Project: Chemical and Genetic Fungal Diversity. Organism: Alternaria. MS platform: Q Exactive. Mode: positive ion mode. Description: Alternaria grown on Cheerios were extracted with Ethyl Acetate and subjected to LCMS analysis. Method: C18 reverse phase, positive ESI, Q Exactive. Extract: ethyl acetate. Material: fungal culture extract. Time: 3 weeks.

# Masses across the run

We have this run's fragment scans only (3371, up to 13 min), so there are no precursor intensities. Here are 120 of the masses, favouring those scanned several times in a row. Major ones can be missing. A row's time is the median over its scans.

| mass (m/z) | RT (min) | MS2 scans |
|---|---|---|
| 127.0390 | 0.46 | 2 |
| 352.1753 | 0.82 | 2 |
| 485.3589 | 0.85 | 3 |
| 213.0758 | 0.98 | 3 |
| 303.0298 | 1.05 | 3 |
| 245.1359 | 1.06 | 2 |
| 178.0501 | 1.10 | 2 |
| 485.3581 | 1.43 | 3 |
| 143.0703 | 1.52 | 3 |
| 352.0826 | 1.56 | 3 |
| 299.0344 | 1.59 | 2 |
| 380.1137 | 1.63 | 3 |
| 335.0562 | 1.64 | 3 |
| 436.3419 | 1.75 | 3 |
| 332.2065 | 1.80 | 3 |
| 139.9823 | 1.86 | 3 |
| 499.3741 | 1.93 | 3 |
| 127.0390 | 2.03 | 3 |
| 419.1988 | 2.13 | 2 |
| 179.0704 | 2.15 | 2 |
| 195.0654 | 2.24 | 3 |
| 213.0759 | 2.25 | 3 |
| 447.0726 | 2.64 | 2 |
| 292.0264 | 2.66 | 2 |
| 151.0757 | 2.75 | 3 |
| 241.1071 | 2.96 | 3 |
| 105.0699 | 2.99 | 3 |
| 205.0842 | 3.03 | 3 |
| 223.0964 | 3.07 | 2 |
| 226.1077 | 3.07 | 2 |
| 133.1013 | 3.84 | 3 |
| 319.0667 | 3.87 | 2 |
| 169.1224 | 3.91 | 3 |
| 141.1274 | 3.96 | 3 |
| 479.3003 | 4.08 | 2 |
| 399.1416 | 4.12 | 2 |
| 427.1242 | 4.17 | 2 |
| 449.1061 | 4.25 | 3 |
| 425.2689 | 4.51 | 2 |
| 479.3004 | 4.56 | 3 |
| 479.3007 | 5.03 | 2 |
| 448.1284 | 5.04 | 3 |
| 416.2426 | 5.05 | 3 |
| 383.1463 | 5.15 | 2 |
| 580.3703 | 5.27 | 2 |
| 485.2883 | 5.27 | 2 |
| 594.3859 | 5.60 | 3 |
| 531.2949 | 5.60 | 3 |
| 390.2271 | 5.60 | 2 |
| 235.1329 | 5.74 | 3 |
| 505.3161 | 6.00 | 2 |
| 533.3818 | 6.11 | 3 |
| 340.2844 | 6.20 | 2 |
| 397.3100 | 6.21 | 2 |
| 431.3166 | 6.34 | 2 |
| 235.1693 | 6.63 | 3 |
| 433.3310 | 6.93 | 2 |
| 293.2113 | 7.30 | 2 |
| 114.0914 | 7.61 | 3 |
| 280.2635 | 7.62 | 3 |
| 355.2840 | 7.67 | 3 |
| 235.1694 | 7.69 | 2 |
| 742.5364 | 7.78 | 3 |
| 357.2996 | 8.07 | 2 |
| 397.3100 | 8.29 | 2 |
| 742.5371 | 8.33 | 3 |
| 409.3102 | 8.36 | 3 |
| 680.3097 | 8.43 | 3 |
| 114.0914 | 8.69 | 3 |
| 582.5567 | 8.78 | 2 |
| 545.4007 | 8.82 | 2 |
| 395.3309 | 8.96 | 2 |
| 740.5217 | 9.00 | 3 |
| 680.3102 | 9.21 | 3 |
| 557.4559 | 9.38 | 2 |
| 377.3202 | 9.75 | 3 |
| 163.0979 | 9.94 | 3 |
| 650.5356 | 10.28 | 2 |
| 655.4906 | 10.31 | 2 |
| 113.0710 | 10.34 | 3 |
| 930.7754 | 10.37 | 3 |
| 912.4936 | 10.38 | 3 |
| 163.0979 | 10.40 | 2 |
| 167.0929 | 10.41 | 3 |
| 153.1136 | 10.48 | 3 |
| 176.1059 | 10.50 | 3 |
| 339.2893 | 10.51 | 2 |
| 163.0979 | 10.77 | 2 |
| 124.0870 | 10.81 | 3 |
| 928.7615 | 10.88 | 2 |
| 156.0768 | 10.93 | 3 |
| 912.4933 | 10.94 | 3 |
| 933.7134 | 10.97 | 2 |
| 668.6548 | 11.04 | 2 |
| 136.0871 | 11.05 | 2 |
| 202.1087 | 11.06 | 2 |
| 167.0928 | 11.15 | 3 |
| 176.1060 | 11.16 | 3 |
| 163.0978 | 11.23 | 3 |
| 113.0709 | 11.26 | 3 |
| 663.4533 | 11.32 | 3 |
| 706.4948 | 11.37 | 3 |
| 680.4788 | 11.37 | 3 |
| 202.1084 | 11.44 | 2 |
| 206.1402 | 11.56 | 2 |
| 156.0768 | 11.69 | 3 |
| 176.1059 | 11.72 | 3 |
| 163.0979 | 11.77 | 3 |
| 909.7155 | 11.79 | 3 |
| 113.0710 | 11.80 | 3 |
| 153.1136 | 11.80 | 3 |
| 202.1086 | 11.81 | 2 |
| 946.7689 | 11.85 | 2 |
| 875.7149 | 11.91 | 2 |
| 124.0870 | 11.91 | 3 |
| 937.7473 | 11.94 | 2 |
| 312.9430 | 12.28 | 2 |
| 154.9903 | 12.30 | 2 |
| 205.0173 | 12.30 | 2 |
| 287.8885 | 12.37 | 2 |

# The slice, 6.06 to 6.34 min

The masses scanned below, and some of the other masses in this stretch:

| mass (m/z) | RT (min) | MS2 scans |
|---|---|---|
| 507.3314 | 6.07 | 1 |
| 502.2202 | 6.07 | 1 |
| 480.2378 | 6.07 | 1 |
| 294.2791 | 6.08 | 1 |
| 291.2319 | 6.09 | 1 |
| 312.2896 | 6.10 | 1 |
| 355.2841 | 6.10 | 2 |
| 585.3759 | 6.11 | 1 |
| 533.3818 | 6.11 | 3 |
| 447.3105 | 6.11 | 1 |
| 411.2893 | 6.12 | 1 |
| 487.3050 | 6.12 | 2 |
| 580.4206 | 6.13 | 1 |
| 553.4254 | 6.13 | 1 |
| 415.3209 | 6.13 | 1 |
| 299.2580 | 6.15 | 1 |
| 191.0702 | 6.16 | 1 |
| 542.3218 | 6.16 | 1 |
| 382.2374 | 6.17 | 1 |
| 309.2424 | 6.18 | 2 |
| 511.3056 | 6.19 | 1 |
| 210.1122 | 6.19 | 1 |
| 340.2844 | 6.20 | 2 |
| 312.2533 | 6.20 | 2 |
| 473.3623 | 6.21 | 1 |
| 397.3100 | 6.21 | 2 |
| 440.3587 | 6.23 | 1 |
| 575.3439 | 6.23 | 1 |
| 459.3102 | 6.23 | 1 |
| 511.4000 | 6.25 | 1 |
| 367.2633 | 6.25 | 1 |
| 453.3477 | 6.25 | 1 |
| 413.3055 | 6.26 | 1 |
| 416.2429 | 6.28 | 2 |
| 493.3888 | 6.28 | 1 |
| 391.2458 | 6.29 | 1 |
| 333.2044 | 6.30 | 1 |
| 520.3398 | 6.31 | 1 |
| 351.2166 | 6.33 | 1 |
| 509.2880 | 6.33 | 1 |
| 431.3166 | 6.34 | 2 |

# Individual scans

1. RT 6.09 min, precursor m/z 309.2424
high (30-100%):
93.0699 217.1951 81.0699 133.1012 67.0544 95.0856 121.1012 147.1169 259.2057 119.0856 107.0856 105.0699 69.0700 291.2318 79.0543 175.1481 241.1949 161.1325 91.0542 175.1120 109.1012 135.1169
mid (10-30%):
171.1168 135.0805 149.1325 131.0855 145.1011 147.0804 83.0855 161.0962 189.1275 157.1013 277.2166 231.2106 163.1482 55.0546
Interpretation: Composition C19H33O3+; not identified further. Estimated probability 1.00.

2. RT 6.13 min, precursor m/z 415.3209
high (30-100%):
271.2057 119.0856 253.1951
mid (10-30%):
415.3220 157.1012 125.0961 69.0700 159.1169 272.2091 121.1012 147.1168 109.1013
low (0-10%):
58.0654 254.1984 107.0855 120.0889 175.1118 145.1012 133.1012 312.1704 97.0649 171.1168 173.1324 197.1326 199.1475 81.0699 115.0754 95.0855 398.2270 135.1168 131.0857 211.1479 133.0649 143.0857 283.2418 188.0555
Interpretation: Fragment formulas: 271.2057 C19H27O+, 253.1951 C19H25+, 157.1012 C12H13+, 119.0856 C9H11+. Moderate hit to diosgenin, CC1CCC2(OC1)OC1CC3C4CC=C5CC(O)CCC5(C)C4CCC3(C)C1C2C; C27H42O3 as [M+H]+. The formula is firmer than the structure.

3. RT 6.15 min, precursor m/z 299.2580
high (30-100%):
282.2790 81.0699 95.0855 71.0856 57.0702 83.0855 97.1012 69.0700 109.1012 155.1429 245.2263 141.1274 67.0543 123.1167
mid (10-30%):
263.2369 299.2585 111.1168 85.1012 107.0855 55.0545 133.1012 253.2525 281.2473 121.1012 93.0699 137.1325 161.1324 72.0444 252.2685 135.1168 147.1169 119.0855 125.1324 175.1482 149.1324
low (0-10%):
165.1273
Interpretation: Losses from the precursor: H2O to 281.2473, 2 H2O to 263.2369, CH2O2 to 253.2525, 3 H2O to 245.2263. Fragment formulas: 95.0855 C7H11+, 81.0699 C6H9+. Ion C18H35O3+, likely [M+H]+ of C18H34O3; structure open. Estimated probability 0.83. Likely class: Fatty Acyls.
Structure candidates for C18H34O3 [M+H]+, most likely first:
- 9-Oxooctadecanoic acid, CCCCCCCCCC(=O)CCCCCCCC(=O)O, p=46%
- 10-Oxooctadecanoic acid, CCCCCCCCC(=O)CCCCCCCCC(=O)O, p=5%
- FA 18:1+1O, CCCCCCCCC1OC1CCCCCCCC(=O)O, p=4%
- something else, p=45%

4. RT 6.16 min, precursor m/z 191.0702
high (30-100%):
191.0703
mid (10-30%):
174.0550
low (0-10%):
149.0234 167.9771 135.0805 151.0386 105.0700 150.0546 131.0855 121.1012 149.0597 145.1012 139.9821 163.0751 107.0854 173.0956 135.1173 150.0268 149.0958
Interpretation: Probably not a sample metabolite as such: calcium adduct ion, CaC5H15N2O3+. Estimated probability 0.74.

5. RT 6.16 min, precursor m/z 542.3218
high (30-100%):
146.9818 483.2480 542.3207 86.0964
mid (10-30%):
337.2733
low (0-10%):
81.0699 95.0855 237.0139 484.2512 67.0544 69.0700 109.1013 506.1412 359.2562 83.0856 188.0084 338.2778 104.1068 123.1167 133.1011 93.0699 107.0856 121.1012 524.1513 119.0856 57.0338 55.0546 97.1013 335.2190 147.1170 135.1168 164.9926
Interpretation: Assigned ions: 483.2480 C23H41NaO7P+, 146.9818 C2H5NaO4P+, 86.0964 C5H12N+. Ion C26H50NNaO7P+, likely [M+Na]+ of C26H50NO7P; structure open. Estimated probability 0.96. Likely class: Glycerophospholipids.

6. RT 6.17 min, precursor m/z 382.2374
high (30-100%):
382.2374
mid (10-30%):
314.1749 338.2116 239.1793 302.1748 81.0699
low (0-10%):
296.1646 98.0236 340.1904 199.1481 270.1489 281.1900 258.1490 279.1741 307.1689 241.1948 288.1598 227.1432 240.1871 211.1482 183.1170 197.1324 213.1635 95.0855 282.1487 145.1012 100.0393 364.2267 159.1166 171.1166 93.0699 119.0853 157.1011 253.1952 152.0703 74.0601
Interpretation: Fragment formulas: 338.2116 C22H28NO2+, 314.1749 C19H24NO3+, 239.1793 C18H23+. Composition C24H32NO3+; not identified further. Estimated probability 1.00.

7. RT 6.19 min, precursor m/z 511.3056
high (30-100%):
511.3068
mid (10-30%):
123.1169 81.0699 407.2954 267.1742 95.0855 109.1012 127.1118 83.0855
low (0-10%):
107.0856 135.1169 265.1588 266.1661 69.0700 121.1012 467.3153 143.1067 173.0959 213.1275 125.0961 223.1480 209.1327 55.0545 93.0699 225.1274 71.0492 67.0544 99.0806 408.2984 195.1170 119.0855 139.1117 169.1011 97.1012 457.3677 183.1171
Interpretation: Losses from the precursor: CO2 to 467.3153. Tentative composition C31H43O6+. This ion alone may not settle the call. Estimated probability 0.77.

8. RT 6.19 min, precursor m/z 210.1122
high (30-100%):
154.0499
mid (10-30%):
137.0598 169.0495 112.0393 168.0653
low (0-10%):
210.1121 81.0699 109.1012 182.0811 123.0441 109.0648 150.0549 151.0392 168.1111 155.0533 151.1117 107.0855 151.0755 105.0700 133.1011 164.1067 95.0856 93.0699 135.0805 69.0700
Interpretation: Losses from the precursor: C3H6 to 168.0653, C4H8 to 154.0499. Fragments: 154.0499 C7H8NO3+, 137.0598 C8H9O2+. Ion C11H16NO3+, likely [M+H]+ of C11H15NO3; structure open. Estimated probability 0.80.

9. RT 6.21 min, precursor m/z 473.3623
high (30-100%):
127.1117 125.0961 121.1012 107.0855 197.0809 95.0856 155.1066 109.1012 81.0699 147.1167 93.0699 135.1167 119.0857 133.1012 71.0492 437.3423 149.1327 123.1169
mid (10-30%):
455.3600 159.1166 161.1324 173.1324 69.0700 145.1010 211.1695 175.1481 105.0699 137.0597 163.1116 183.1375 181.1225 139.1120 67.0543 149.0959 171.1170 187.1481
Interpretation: Peaks explained: 197.0809 C10H13O4+, 127.1117 C8H15O+, 125.0961 C8H13O+, 121.1012 C9H13+, 107.0855 C8H11+, 95.0856 C7H11+. Composition C30H49O4+; not identified further. Estimated probability 1.00.

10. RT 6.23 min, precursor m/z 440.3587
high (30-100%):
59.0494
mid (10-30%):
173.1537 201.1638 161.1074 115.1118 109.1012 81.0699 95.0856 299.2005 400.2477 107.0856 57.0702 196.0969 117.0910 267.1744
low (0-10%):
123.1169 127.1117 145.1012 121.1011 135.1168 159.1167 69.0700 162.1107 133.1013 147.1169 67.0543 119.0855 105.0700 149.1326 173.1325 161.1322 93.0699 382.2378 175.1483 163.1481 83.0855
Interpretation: Ion C22H50NO7+, likely [M+NH4]+ of C22H46O7; structure open. Estimated probability 0.88. Likely class: Organooxygen compounds. A better scan would help confirm this.
Structure candidates for C22H46O7 [M+NH4]+, most likely first:
- CCCCOCC(C)OCC(C)OCC(C)OCC(C)OCC(C)OCC(C)O, p=24%
- CCCCOC(C)COC(C)COC(C)COC(C)COC(C)COC(C)CO, p=14%
- CC(C)COC(C)COC(C)COC(C)COC(C)COC(C)COC(C)CO, p=3%
- something else, p=59%

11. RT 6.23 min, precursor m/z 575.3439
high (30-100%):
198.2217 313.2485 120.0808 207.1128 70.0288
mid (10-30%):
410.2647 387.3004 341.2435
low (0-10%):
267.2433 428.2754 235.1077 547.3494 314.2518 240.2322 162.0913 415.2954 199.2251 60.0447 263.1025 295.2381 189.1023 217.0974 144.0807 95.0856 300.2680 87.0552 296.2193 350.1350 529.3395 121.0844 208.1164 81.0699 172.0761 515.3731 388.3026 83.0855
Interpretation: Assigned ions: 410.2647 C21H36N3O5+, 313.2485 C17H33N2O3+, 207.1128 C11H15N2O2+, 198.2217 C13H28N+, 120.0808 C8H10N+, 70.0288 C3H4NO+. Ion C30H47N4O7+, likely [M+H]+ of C30H46N4O7; structure open. Estimated probability 0.98. Likely class: Carboxylic acids and derivatives.

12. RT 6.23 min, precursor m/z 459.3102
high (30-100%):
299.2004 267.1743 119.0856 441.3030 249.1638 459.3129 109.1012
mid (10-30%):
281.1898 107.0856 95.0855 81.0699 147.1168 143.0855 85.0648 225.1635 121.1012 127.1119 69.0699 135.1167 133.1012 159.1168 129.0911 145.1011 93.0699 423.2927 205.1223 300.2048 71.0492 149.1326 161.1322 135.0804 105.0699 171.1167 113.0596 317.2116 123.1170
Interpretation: Fragments: 299.2004 C20H27O2+, 267.1743 C19H23O+, 119.0856 C9H11+. Composition C28H43O5+; not identified further. Estimated probability 1.00.

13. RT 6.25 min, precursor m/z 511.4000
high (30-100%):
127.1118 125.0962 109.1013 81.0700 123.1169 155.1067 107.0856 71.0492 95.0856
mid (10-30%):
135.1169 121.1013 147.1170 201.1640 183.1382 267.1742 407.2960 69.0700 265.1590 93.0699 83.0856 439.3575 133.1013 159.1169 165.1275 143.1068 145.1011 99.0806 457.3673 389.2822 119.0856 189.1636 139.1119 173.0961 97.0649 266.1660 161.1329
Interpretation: Assigned product ions: 127.1118 C8H15O+, 125.0962 C8H13O+, 109.1013 C8H13+, 81.0700 C6H9+. Tentative composition C30H55O6+. Estimated probability 0.63.

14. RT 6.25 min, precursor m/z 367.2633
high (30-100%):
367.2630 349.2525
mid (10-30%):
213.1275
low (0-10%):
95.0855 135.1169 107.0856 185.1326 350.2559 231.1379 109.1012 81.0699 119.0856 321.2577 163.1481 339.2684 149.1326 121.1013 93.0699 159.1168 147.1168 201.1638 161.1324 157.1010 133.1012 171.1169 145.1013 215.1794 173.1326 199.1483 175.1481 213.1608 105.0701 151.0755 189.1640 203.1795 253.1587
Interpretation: Fragment formulas: 349.2525 C25H33O+, 213.1275 C15H17O+, 185.1326 C14H17+, 135.1169 C10H15+, 107.0856 C8H11+, 95.0855 C7H11+. Composition C25H35O2+; not identified further. Estimated probability 1.00. Likely class: Prenol lipids.

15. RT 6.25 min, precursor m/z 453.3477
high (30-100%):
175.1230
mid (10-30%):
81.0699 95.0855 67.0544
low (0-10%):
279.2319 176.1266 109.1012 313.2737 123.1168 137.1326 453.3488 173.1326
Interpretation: Assigned ions: 175.1230 C11H15N2+, 95.0855 C7H11+, 81.0699 C6H9+, 67.0544 C5H7+. Tentative composition C29H45N2O2+. Estimated probability 0.82.

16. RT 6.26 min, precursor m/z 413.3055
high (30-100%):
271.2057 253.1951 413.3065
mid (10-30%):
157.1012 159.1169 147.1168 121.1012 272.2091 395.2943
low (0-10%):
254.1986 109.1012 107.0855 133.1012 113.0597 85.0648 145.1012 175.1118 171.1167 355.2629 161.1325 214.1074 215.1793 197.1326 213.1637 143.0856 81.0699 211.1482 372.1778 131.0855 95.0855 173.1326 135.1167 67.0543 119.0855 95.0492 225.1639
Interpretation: Peaks explained: 271.2057 C19H27O+, 253.1951 C19H25+, 157.1012 C12H13+. Composition C27H41O3+; not identified further. Estimated probability 0.99.

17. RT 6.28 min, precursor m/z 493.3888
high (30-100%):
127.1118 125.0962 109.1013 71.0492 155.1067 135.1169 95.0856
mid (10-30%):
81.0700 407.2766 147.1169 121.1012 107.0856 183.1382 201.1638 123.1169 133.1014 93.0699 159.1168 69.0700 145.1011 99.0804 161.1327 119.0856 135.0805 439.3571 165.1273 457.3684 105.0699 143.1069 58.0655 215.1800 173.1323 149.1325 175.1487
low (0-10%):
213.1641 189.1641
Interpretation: Losses from the precursor: 2 H2O to 457.3684, 3 H2O to 439.3571. Assigned product ions: 127.1118 C8H15O+, 125.0962 C8H13O+. Ion C30H53O5+, likely [M+H]+ of C30H52O5; structure open. Estimated probability 0.72. Likely class: Prenol lipids.

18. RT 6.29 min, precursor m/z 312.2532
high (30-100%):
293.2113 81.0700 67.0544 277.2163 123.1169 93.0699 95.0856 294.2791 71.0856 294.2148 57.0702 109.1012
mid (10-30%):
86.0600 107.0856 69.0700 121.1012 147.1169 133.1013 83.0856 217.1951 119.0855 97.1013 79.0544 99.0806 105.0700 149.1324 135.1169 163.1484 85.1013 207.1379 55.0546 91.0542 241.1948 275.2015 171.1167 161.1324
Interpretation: Losses from the precursor: H2O + NH3 to 277.2163. Assigned product ions: 277.2163 C18H29O2+, 81.0700 C6H9+, 67.0544 C5H7+. Composition C18H34NO3+; not identified further. Estimated probability 1.00.

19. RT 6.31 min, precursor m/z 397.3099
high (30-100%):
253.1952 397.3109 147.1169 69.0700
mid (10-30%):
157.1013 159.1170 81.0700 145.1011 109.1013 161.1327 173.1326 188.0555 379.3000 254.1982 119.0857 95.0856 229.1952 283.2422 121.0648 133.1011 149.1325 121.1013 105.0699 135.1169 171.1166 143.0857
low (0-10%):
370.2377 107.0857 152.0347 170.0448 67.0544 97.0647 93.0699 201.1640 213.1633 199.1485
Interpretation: Comes out with scan 2, and the two masses fit one molecule, C27H42O3, as [M+H]+ there and [M+H-H2O]+ here. That would make the ion C27H41O2+.

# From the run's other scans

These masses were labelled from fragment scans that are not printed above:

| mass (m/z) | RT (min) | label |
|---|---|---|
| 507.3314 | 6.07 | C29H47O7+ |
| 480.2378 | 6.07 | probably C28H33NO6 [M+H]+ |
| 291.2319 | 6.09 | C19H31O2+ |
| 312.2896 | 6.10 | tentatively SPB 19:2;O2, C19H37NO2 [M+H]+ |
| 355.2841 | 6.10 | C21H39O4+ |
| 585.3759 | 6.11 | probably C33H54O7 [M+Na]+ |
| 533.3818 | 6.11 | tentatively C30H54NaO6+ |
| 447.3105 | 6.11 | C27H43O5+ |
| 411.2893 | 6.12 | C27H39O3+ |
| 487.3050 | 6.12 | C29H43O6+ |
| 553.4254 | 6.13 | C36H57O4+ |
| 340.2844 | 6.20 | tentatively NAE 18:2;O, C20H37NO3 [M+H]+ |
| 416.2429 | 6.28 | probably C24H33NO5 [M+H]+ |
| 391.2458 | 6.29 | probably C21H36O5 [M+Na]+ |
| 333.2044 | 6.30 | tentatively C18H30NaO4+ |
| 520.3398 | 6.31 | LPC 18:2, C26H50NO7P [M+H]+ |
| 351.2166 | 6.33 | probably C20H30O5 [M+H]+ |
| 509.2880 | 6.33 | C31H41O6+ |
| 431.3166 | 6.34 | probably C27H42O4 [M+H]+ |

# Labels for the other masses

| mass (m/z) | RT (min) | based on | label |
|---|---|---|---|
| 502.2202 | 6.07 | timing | probably [M+Na]+ of the molecule that gives 480.2378 (C28H33NO6) |
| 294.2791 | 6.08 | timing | probably [M+H-H2O]+ of the molecule that gives 312.2896 (tentatively SPB 19:2;O2) |
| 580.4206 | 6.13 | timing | probably [M+NH4]+ of the molecule that gives 585.3759 (C33H54O7) |
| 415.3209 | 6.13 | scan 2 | tentatively diosgenin or an isomer, C27H42O3 [M+H]+ |
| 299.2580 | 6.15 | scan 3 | probably C18H34O3 [M+H]+ |
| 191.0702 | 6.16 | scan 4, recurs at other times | probably a calcium adduct ion (perhaps background, or a peak's tail) |
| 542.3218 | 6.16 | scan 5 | probably C26H50NO7P [M+Na]+ |
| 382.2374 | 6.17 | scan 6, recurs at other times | C24H32NO3+ (perhaps background, or a peak's tail) |
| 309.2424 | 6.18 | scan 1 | C19H33O3+ |
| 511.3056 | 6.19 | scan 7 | tentatively C31H43O6+ |
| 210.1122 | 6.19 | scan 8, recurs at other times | probably C11H15NO3 [M+H]+ (perhaps background, or a peak's tail) |
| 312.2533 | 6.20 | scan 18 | C18H34NO3+ |
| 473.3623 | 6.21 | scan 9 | C30H49O4+ |
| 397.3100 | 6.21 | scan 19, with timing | probably [M+H-H2O]+ of the molecule that gives 415.3209 (tentatively diosgenin or an isomer) |
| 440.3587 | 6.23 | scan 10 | probably C22H46O7 [M+NH4]+ |
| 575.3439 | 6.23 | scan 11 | probably C30H46N4O7 [M+H]+ |
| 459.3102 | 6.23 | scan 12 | C28H43O5+ |
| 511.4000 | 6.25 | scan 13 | tentatively C30H55O6+ |
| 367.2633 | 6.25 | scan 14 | C25H35O2+ |
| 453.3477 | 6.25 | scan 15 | tentatively C29H45N2O2+ |
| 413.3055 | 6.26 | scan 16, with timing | probably [M+H-H2O]+ of the molecule that gives 431.3166 (C27H42O4) |
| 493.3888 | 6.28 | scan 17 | probably C30H52O5 [M+H]+ |

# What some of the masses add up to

- At 6.07 min, 2 masses probably come from one molecule, C28H33NO6: 480.2378 [M+H]+ and 502.2202 [M+Na]+.
- At 6.10 min, 2 masses probably come from one molecule, tentatively SPB 19:2;O2 (C19H37NO2): 312.2896 [M+H]+ and 294.2791 [M+H-H2O]+.
- At 6.11 min, 2 masses probably come from one molecule, C33H54O7: 585.3759 [M+Na]+ and 580.4206 [M+NH4]+.
- At 6.13 min, 2 masses probably come from one molecule, tentatively diosgenin or an isomer (C27H42O3): 415.3209 [M+H]+ and 397.3100 [M+H-H2O]+.
- At 6.34 min, 2 masses probably come from one molecule, C27H42O4: 431.3166 [M+H]+ and 413.3055 [M+H-H2O]+.